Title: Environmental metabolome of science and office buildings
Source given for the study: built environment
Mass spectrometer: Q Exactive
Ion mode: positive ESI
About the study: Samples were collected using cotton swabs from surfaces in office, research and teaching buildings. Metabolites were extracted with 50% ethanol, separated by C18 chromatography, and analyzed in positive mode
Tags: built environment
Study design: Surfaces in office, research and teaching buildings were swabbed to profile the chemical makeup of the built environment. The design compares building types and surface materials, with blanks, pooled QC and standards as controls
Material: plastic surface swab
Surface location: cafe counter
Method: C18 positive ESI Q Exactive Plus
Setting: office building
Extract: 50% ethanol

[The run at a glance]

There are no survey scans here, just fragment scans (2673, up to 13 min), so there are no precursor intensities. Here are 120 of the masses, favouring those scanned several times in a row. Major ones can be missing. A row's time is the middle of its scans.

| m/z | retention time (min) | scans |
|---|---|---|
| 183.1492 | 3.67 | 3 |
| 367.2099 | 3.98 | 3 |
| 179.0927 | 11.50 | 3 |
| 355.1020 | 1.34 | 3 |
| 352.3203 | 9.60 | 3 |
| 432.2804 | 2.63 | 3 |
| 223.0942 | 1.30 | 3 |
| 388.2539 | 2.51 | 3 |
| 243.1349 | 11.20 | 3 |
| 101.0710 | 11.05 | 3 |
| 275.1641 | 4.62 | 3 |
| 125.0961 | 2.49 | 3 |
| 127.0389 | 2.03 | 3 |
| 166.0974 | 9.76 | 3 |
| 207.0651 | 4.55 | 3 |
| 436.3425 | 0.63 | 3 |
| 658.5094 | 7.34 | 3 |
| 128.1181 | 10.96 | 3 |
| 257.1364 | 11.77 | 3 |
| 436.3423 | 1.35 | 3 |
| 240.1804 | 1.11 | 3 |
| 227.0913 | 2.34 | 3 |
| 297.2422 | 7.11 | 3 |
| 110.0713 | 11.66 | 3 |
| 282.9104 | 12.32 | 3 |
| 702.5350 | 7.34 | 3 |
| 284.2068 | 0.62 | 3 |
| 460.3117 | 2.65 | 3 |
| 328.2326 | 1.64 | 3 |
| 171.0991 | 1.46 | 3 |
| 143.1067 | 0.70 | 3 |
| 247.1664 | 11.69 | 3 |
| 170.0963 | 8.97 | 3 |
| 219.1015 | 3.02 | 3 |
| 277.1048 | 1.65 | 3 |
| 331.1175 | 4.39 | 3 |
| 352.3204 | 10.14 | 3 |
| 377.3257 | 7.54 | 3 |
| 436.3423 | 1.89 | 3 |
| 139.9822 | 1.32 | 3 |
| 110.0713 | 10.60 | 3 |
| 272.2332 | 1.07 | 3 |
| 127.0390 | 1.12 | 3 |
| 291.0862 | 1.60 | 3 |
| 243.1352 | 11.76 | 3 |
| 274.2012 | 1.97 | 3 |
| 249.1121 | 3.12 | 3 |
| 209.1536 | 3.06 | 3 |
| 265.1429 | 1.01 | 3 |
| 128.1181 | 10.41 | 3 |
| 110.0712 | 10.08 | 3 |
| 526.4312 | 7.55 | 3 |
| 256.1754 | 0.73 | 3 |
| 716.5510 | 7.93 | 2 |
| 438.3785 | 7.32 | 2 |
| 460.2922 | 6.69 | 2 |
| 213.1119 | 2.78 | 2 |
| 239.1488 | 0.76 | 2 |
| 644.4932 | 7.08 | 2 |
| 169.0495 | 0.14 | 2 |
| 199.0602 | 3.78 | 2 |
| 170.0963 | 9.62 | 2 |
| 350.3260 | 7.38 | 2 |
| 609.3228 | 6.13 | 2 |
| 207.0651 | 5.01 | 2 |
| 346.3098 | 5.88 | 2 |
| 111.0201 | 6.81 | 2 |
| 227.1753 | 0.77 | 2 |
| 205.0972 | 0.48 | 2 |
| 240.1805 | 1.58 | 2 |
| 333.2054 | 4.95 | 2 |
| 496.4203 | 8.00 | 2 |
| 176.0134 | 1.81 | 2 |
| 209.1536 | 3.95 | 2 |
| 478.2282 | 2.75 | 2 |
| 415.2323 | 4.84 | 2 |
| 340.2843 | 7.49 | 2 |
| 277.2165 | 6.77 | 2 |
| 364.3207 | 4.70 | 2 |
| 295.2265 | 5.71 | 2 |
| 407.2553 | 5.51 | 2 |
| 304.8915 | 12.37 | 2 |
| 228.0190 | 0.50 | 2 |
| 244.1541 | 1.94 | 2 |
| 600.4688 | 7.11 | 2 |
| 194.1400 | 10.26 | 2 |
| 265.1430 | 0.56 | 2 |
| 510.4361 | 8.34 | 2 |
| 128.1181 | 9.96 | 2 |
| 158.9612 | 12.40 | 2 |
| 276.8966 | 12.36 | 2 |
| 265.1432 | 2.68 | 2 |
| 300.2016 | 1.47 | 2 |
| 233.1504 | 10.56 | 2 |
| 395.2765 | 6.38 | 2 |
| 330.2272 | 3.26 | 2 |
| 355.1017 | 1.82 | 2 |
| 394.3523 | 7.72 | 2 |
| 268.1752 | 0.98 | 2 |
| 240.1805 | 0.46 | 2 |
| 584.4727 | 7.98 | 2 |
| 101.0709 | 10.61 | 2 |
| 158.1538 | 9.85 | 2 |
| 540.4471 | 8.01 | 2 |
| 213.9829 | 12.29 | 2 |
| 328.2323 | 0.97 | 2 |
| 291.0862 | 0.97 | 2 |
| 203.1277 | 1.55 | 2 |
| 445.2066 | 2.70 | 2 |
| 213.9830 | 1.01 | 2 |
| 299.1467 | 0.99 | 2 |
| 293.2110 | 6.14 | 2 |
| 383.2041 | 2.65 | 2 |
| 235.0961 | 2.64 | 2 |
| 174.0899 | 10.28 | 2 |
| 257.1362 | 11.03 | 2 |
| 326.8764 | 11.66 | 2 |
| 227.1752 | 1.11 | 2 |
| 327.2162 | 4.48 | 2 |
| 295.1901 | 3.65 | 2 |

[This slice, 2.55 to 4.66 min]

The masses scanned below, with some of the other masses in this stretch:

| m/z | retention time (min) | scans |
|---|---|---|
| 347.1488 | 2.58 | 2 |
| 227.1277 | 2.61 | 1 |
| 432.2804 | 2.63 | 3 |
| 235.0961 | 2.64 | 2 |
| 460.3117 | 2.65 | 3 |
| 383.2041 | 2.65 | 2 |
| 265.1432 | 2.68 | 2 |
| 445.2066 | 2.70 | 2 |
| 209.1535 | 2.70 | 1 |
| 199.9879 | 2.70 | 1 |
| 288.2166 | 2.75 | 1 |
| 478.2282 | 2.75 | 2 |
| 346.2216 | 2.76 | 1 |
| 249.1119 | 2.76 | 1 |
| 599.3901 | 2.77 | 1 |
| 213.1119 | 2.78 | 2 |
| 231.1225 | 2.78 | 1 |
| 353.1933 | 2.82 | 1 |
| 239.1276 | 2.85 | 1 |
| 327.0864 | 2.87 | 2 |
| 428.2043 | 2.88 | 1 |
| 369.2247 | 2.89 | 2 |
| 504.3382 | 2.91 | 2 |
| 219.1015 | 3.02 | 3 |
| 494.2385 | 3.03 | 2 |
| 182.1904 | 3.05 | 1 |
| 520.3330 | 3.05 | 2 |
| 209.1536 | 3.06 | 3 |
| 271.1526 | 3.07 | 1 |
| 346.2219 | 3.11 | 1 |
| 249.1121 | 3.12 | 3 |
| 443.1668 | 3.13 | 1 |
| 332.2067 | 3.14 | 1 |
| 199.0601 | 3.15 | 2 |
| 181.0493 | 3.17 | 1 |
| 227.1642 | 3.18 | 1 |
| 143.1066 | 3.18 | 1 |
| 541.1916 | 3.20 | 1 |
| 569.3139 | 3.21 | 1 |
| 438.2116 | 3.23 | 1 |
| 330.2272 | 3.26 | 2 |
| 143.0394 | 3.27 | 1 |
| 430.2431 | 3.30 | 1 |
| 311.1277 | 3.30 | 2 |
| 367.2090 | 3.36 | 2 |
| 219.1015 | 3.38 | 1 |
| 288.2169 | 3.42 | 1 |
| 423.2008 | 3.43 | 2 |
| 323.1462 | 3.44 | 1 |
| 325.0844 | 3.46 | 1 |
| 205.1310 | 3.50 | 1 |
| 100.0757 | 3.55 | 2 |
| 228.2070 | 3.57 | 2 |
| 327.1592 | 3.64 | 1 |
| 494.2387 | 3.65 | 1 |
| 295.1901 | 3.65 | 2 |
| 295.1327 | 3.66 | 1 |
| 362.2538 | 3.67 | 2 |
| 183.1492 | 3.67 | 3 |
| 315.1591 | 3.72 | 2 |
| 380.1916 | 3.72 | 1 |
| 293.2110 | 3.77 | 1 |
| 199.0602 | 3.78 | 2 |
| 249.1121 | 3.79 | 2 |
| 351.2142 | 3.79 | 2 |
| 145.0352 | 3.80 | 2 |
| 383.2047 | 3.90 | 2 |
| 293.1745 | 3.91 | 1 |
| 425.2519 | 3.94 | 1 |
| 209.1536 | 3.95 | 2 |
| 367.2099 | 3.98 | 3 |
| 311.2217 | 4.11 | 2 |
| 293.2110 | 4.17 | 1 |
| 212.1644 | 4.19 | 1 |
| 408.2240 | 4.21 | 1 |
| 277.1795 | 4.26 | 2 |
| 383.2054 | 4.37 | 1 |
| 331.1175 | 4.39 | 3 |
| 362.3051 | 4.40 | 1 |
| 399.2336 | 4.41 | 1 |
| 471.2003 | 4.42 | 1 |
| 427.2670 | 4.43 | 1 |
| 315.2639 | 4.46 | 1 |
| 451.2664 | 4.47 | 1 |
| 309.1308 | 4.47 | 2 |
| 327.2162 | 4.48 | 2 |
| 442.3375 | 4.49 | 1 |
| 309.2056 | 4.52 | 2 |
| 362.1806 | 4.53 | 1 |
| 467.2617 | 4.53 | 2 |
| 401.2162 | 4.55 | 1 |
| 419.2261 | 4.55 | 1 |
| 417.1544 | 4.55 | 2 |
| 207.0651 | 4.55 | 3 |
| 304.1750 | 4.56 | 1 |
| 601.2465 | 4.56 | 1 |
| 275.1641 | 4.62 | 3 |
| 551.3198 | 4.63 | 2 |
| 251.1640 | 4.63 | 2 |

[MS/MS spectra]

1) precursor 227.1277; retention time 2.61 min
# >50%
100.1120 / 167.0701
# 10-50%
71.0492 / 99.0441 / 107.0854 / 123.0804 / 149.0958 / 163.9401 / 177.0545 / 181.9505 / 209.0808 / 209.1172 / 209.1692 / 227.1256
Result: C12H19O4+; most likely C12H18O4 as [M+H]+. No structure assigned. A better scan would help confirm this. Estimated probability 0.75.

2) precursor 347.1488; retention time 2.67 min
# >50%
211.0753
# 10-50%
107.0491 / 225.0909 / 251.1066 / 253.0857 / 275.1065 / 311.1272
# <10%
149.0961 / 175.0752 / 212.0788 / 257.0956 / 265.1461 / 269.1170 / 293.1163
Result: [M+H]+ of C19H22O6; a weak lead is Oc1ccc2cc1-c1cc(ccc1O)CC(O)C(O)CC(O)C(O)C2 or something close to it. Estimated probability 0.51.
Structure candidates for C19H22O6 [M+H]+, most likely first: Oc1ccc2cc1-c1cc(ccc1O)CC(O)C(O)CC(O)C(O)C2, p=0.35; Oc1ccc2cc1-c1cc(ccc1O)CC(O)C(O)C(O)CC(O)C2, p=0.08; other, p=0.57

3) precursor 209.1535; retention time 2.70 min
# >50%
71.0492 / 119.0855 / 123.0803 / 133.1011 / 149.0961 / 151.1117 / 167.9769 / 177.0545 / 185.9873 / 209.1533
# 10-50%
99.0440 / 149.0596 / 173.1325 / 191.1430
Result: C13H21O2+; most likely C13H20O2 as [M+H]+. No structure assigned. Estimated probability 0.89.

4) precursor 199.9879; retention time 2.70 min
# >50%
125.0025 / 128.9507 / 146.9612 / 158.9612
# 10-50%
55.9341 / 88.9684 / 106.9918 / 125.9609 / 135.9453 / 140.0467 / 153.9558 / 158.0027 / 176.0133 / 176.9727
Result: Likely iron adduct ion: FeC5H8N2O3+. Estimated probability 0.95.

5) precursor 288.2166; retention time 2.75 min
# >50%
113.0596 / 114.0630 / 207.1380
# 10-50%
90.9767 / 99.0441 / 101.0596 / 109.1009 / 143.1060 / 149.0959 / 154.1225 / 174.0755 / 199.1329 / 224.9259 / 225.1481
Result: Best ion formula, uncertain: C15H30NO4+. Estimated probability 0.83.

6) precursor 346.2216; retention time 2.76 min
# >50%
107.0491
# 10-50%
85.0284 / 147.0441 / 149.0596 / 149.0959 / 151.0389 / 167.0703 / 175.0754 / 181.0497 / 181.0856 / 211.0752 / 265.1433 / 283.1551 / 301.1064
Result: Ranked ion formulas (unconfirmed): C17H32NO6+, score 0.56. By mass alone: 149.0959 C10H13O+, 107.0491 C7H7O+, 85.0284 C4H5O2+.

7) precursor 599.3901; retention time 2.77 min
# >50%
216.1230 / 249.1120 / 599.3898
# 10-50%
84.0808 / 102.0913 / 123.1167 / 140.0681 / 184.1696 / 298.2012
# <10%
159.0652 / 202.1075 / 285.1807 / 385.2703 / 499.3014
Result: Best ion formula, uncertain: C31H55N2O9+. Estimated probability 0.59.

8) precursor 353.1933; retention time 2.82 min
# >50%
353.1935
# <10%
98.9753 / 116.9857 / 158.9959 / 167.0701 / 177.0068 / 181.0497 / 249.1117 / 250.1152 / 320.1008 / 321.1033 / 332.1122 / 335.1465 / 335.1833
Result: Best ion formula, uncertain: C17H30NaO6+.

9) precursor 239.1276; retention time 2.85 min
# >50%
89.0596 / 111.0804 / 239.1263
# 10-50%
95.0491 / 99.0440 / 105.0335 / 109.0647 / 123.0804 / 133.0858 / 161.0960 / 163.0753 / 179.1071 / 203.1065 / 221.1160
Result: C13H19O4+; most likely C13H18O4 as [M+H]+. No structure assigned. A better scan would help confirm this. Estimated probability 0.90.

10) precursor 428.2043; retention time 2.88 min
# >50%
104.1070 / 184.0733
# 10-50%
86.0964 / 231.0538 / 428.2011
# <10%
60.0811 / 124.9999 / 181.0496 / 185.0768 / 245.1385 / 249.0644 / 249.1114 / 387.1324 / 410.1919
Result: Likely the lipid LPC 9:1;O2 (C17H34NO9P, [M+H]+). Estimated probability 0.88.

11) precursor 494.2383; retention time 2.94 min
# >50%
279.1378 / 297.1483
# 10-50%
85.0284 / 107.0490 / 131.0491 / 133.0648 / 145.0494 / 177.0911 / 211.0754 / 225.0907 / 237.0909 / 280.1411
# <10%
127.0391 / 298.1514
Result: C25H36NO9+; most likely C25H32O9 as [M+NH4]+. No structure assigned. Estimated probability 0.97. Class: Lignan glycosides.
Structure candidates for C25H32O9 [M+NH4]+, most likely first: OCC1OC(Oc2ccc3cc2Oc2ccc(cc2)CCC(O)CC(O)CC3)C(O)C(O)C1O (in silico), p=0.10; other, p=0.90

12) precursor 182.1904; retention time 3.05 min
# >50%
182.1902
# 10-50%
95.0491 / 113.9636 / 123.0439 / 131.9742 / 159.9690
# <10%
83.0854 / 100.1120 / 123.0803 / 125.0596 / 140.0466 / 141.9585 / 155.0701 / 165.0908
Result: Best ion formula, uncertain: C12H24N+.

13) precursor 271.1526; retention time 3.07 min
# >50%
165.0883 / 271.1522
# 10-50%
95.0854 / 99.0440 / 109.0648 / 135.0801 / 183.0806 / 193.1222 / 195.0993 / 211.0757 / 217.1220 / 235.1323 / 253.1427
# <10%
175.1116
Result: Mass differences fit H2O to 253.1427, 2 H2O to 235.1323, 3 H2O to 217.1220. By mass alone: 135.0801 C9H11O+, 109.0648 C7H9O+, 99.0440 C5H7O2+, 95.0854 C7H11+.

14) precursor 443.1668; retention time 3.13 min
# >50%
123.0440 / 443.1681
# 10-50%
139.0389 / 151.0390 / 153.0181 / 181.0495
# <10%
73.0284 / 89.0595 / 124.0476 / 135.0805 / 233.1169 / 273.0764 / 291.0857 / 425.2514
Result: By mass alone: 139.0389 C7H7O3+, 135.0805 C9H11O+, 123.0440 C7H7O2+, 89.0595 C4H9O2+, 73.0284 C3H5O2+.

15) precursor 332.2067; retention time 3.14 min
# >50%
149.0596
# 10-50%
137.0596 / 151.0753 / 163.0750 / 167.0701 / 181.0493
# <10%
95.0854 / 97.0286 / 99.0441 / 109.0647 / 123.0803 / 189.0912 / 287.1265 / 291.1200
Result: Best ion formula, uncertain: C16H30NO6+. Estimated probability 0.57.

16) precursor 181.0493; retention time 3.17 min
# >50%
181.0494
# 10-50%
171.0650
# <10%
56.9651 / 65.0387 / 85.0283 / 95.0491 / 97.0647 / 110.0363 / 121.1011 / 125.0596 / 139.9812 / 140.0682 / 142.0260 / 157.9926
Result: Tentatively Syringic acid, COc1cc(C(=O)O)cc(OC)c1O (C9H10O5, [M+H-H2O]+). Estimated probability 0.54.
Structure candidates for C9H10O5 [M+H-H2O]+, most likely first: Syringic acid, COc1cc(C(=O)O)cc(OC)c1O, p=0.54; 3-Hydroxy-4,5-dimethoxybenzoic acid, COc1cc(C(=O)O)cc(O)c1OC, p=0.05; other, p=0.41

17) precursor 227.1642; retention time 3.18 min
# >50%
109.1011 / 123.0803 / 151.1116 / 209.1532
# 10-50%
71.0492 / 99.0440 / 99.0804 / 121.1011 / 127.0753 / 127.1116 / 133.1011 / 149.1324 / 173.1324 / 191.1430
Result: C13H23O3+; most likely C13H22O3 as [M+H]+. No structure assigned. Estimated probability 0.89.
Structure candidates for C13H22O3 [M+H]+, most likely first: 6,6-dimethyl-2,5,10-undecanetrione, CC(=O)CCCC(C)(C)C(=O)CCC(C)=O, p=0.17; other, p=0.83

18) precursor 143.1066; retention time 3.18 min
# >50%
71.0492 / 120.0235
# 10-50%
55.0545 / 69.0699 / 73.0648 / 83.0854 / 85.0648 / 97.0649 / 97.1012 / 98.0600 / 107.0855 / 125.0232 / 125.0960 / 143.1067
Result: Composition C8H15O2+; not identified further. Estimated probability 1.00.

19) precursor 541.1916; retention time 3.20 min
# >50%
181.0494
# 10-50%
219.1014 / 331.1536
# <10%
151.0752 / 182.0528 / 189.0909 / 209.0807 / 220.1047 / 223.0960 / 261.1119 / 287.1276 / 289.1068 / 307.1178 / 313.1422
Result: C25H33O13+; most likely C25H32O13 as [M+H]+. No structure assigned. Another ion of the same compound would help confirm this. Estimated probability 0.83.

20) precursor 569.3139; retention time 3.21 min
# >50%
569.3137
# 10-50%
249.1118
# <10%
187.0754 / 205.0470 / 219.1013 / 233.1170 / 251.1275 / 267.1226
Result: Likely dodecaethylene glycol, OCCOCCOCCOCCOCCOCCOCCOCCOCCOCCOCCOCCO (C24H50O13, [M+Na]+). Estimated probability 0.78. Class: Organooxygen compounds. Another ion of the same compound would help confirm this.

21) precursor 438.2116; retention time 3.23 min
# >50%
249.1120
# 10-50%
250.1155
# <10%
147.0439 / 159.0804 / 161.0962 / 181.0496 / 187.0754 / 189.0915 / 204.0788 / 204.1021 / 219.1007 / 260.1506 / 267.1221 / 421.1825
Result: Likely Lyoniresinol, COc1cc(C2c3c(cc(OC)c(O)c3OC)CC(CO)C2CO)cc(OC)c1O (C22H28O8, [M+NH4]+). Estimated probability 0.78.
Structure candidates for C22H28O8 [M+NH4]+, most likely first: Lyoniresinol, COc1cc(C2c3c(cc(OC)c(O)c3OC)CC(CO)C2CO)cc(OC)c1O, p=0.78; COc1cc(C2c3c(cc(OC)c(OC)c3O)CC(CO)C2CO)cc(OC)c1O, p=0.05; other, p=0.17

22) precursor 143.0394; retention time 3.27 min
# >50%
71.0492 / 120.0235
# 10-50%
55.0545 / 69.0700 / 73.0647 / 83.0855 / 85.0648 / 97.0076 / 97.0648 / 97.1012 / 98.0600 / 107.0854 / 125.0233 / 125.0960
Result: By mass alone: 98.0600 C5H8NO+, 97.0648 C6H9O+, 71.0492 C4H7O+, 69.0700 C5H9+.

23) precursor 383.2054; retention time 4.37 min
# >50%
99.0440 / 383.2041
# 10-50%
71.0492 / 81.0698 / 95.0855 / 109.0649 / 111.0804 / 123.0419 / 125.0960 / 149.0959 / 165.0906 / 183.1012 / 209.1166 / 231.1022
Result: Ranked ion formulas (unconfirmed): C20H31O7+, score 0.20. By mass alone: 109.0649 C7H9O+, 99.0440 C5H7O2+, 95.0855 C7H11+, 81.0698 C6H9+, 71.0492 C4H7O+.

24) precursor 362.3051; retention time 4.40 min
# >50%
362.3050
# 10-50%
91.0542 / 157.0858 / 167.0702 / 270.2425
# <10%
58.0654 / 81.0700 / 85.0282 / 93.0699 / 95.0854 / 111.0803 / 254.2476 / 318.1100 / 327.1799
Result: [M]+ of C23H40NO2; a weak lead is C[N+](C)(CCCCCCCCCCCCCC(=O)O)Cc1ccccc1 or something close to it. Estimated probability 0.54.

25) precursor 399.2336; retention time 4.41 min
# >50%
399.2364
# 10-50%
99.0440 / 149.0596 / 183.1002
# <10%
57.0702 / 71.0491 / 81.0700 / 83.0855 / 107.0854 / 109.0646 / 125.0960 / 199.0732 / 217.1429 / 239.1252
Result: C19H36NaO7+; most likely C19H36O7 as [M+Na]+. No structure assigned. A better scan would help confirm this. Estimated probability 0.72.

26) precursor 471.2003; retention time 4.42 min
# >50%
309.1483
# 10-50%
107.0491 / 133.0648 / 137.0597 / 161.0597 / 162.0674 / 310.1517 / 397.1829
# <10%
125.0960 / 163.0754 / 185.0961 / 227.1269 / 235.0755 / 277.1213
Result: Best ion formula, uncertain: C26H31O8+. Estimated probability 0.75.

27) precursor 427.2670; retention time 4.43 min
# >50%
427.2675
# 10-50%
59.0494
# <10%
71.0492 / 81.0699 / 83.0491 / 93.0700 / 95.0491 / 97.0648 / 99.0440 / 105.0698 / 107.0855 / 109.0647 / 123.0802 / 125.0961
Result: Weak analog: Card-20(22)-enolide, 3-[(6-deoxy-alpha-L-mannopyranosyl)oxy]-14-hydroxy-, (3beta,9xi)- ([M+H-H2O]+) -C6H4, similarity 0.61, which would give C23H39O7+. By mass alone: 125.0961 C8H13O+, 109.0647 C7H9O+, 107.0855 C8H11+, 99.0440 C5H7O2+, 59.0494 C3H7O+.

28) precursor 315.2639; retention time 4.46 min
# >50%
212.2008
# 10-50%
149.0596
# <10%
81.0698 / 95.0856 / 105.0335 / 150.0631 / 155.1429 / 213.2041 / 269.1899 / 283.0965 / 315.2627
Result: Tentatively 2-[3-(decanoylamino)propyl-dimethylazaniumyl]acetate, CCCCCCCCCC(=O)NCCC[N+](C)(C)CC(=O)[O-] (C17H34N2O3, [M+H]+). Estimated probability 0.52.
Structure candidates for C17H34N2O3 [M+H]+, most likely first: 2-[3-(decanoylamino)propyl-dimethylazaniumyl]acetate, CCCCCCCCCC(=O)NCCC[N+](C)(C)CC(=O)[O-], p=0.52; other, p=0.48

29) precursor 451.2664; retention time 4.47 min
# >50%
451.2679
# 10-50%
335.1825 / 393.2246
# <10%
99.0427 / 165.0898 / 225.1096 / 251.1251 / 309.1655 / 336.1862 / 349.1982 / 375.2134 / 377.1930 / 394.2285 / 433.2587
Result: Best ion formula, uncertain: C23H40NaO7+. A better scan would help confirm this. Estimated probability 0.74.

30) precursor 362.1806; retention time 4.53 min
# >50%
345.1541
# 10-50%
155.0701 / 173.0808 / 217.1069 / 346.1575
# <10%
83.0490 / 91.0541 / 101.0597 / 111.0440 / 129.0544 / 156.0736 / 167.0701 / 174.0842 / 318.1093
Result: Tentatively 1,4,11,14-tetraoxacycloicosane-5,10,15,20-tetrone, O=C1CCCCC(=O)OCCOC(=O)CCCCC(=O)OCCO1 (C16H24O8, [M+NH4]+). Estimated probability 0.53.
Structure candidates for C16H24O8 [M+NH4]+, most likely first: 1,4,11,14-tetraoxacycloicosane-5,10,15,20-tetrone, O=C1CCCCC(=O)OCCOC(=O)CCCCC(=O)OCCO1, p=0.53; 1,6,11,16-tetraoxacycloicosane-2,5,12,15-tetrone, O=C1CCC(=O)OCCCCOC(=O)CCC(=O)OCCCCO1, p=0.03; other, p=0.44

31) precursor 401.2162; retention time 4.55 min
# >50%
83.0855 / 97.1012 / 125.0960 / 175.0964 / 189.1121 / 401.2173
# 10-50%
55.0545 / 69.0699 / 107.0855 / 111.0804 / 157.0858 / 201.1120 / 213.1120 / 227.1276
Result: Best ion formula, uncertain: C20H33O8+. Estimated probability 0.70.

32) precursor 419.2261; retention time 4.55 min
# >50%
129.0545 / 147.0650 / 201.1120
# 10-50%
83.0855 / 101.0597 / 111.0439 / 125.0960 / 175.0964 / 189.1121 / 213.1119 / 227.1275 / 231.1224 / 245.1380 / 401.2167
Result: [M+H]+ of C20H34O9; a weak lead is (AA-BD)2 linear, O=C(O)CCCCC(=O)OCCCCOC(=O)CCCCC(=O)OCCCCO or something close to it. Estimated probability 0.56.
Structure candidates for C20H34O9 [M+H]+, most likely first: (AA-BD)2 linear, O=C(O)CCCCC(=O)OCCCCOC(=O)CCCCC(=O)OCCCCO, p=0.30; other, p=0.70

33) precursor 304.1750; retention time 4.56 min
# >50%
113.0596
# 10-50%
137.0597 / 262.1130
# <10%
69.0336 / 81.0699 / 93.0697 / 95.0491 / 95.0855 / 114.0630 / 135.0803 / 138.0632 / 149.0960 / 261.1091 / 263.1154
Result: Likely C=C(C)C(=O)OCCOCCOCCOC(=O)C(=C)C (C14H22O6, [M+NH4]+). Estimated probability 0.72.
Structure candidates for C14H22O6 [M+NH4]+, most likely first: C=C(C)C(=O)OCCOCCOCCOC(=O)C(=C)C, p=0.72; other, p=0.28

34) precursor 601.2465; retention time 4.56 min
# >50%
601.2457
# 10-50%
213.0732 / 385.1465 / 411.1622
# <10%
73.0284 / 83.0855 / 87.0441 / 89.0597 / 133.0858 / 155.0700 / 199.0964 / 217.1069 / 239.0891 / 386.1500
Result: C26H42NaO14+; most likely C26H42O14 as [M+Na]+. No structure assigned. Estimated probability 0.83.

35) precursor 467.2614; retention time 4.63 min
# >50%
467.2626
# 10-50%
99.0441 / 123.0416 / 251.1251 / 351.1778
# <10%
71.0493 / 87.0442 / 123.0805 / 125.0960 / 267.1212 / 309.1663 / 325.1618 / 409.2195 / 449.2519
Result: Best ion formula, uncertain: C23H40NaO8+. Estimated probability 0.59.

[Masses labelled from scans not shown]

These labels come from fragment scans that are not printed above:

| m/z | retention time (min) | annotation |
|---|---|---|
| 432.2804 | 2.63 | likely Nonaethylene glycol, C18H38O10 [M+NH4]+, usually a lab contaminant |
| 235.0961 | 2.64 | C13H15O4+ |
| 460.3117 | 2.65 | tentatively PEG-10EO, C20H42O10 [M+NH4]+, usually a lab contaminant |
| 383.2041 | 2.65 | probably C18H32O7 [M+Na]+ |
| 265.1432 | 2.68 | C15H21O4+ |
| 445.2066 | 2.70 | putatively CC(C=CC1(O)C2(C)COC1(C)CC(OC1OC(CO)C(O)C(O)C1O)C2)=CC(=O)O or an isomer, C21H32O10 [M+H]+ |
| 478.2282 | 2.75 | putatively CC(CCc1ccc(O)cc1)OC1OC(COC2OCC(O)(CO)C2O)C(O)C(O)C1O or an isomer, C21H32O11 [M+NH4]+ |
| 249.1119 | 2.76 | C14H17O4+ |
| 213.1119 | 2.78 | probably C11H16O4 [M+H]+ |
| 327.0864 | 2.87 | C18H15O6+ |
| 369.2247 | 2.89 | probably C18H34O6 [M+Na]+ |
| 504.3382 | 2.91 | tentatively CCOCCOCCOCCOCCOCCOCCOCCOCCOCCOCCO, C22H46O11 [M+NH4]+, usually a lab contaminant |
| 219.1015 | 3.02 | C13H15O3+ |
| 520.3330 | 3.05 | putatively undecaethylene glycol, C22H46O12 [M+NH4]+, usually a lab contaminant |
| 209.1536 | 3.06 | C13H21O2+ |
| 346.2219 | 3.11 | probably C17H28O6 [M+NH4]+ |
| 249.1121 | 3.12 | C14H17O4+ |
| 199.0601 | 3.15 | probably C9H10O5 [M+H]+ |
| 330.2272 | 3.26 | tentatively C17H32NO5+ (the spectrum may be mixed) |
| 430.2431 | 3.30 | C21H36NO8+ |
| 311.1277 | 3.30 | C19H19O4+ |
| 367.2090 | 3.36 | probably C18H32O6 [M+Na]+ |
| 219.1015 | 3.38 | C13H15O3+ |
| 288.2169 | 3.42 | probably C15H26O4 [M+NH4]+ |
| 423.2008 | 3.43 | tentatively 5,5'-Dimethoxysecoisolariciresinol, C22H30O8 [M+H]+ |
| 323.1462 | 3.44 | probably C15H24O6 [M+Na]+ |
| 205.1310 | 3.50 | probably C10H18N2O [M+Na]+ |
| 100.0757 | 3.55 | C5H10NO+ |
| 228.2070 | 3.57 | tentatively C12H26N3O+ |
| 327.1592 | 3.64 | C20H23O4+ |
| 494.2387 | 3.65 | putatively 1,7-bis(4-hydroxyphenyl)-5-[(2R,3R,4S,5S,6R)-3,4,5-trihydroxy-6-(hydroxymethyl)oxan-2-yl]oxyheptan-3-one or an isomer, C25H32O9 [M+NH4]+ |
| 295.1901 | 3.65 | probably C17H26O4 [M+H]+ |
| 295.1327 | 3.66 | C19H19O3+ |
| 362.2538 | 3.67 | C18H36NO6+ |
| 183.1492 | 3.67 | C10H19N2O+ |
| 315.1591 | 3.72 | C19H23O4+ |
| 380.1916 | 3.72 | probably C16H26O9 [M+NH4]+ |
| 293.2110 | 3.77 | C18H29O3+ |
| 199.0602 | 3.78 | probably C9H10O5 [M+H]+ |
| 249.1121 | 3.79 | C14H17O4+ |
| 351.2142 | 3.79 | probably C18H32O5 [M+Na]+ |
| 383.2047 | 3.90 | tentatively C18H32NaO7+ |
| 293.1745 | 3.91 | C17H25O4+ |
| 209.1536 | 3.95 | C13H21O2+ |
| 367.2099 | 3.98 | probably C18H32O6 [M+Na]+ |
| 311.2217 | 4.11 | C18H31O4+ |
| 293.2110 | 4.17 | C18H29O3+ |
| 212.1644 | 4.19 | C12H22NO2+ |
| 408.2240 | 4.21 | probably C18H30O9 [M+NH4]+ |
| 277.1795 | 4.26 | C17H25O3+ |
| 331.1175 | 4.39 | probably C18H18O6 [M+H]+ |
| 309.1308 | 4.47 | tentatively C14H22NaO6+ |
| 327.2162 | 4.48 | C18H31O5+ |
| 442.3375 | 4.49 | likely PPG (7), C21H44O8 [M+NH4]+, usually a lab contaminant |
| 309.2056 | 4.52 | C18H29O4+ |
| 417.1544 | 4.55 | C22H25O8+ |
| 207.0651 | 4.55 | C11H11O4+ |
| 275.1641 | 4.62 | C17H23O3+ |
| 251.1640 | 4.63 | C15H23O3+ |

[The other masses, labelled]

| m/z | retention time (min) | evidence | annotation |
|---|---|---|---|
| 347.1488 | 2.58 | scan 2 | tentatively Oc1ccc2cc1-c1cc(ccc1O)CC(O)C(O)CC(O)C(O)C2 or an isomer, C19H22O6 [M+H]+ |
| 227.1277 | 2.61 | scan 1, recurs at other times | probably C12H18O4 [M+H]+ (perhaps background, or a peak's tail) |
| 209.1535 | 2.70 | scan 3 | probably C13H20O2 [M+H]+ |
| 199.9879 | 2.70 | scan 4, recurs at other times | probably an iron adduct ion (perhaps background, or a peak's tail) |
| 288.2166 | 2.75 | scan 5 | tentatively C15H30NO4+ |
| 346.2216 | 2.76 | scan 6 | unknown |
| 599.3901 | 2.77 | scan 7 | tentatively C31H55N2O9+ |
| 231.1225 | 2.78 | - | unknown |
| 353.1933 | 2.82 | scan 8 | tentatively C17H30NaO6+ |
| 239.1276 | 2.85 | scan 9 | probably C13H18O4 [M+H]+ |
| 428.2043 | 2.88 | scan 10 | likely LPC 9:1;O2, C17H34NO9P [M+H]+ |
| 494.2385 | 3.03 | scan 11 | probably C25H32O9 [M+NH4]+ |
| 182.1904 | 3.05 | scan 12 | tentatively C12H24N+ |
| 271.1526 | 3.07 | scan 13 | unknown |
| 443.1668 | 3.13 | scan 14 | unknown |
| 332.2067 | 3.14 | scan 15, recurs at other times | tentatively C16H30NO6+ (perhaps background, or a peak's tail) |
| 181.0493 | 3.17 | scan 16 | tentatively Syringic acid, C9H10O5 [M+H-H2O]+ |
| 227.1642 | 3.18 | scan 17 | probably C13H22O3 [M+H]+ |
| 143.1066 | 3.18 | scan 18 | C8H15O2+ |
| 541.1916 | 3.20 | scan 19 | probably C25H32O13 [M+H]+ |
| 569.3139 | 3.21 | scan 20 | likely dodecaethylene glycol, C24H50O13 [M+Na]+, usually a lab contaminant |
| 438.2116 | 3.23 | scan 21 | likely Lyoniresinol, C22H28O8 [M+NH4]+ |
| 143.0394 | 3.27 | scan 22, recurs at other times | unknown (perhaps background, or a peak's tail) |
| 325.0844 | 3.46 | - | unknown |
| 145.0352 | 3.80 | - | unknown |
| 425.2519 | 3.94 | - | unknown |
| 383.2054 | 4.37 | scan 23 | unknown |
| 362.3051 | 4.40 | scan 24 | tentatively C[N+](C)(CCCCCCCCCCCCCC(=O)O)Cc1ccccc1 or an isomer, C23H40NO2 [M]+ |
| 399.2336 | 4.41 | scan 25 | probably C19H36O7 [M+Na]+ |
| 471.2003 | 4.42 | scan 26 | tentatively C26H31O8+ |
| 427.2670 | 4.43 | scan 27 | unknown |
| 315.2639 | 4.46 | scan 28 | tentatively 2-[3-(decanoylamino)propyl-dimethylazaniumyl]acetate, C17H34N2O3 [M+H]+, usually a lab contaminant |
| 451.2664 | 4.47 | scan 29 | tentatively C23H40NaO7+ |
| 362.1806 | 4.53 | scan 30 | tentatively 1,4,11,14-tetraoxacycloicosane-5,10,15,20-tetrone, C16H24O8 [M+NH4]+, usually a lab contaminant |
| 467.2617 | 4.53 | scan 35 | tentatively C23H40NaO8+ |
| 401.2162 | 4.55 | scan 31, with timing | probably [M+H-H2O]+ of the molecule that gives 419.2261 (tentatively (AA-BD)2 linear or an isomer), usually a lab contaminant |
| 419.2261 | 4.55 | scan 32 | tentatively (AA-BD)2 linear or an isomer, C20H34O9 [M+H]+, usually a lab contaminant |
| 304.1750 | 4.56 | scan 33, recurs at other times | likely C=C(C)C(=O)OCCOCCOCCOC(=O)C(=C)C, C14H22O6 [M+NH4]+, usually a lab contaminant (perhaps background, or a peak's tail) |
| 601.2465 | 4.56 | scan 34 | probably C26H42O14 [M+Na]+ |
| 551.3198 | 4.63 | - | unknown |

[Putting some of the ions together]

- At 4.55 min, 2 masses probably come from one molecule, tentatively (AA-BD)2 linear or an isomer (C20H34O9), usually a lab contaminant: 419.2261 [M+H]+ and 401.2162 [M+H-H2O]+.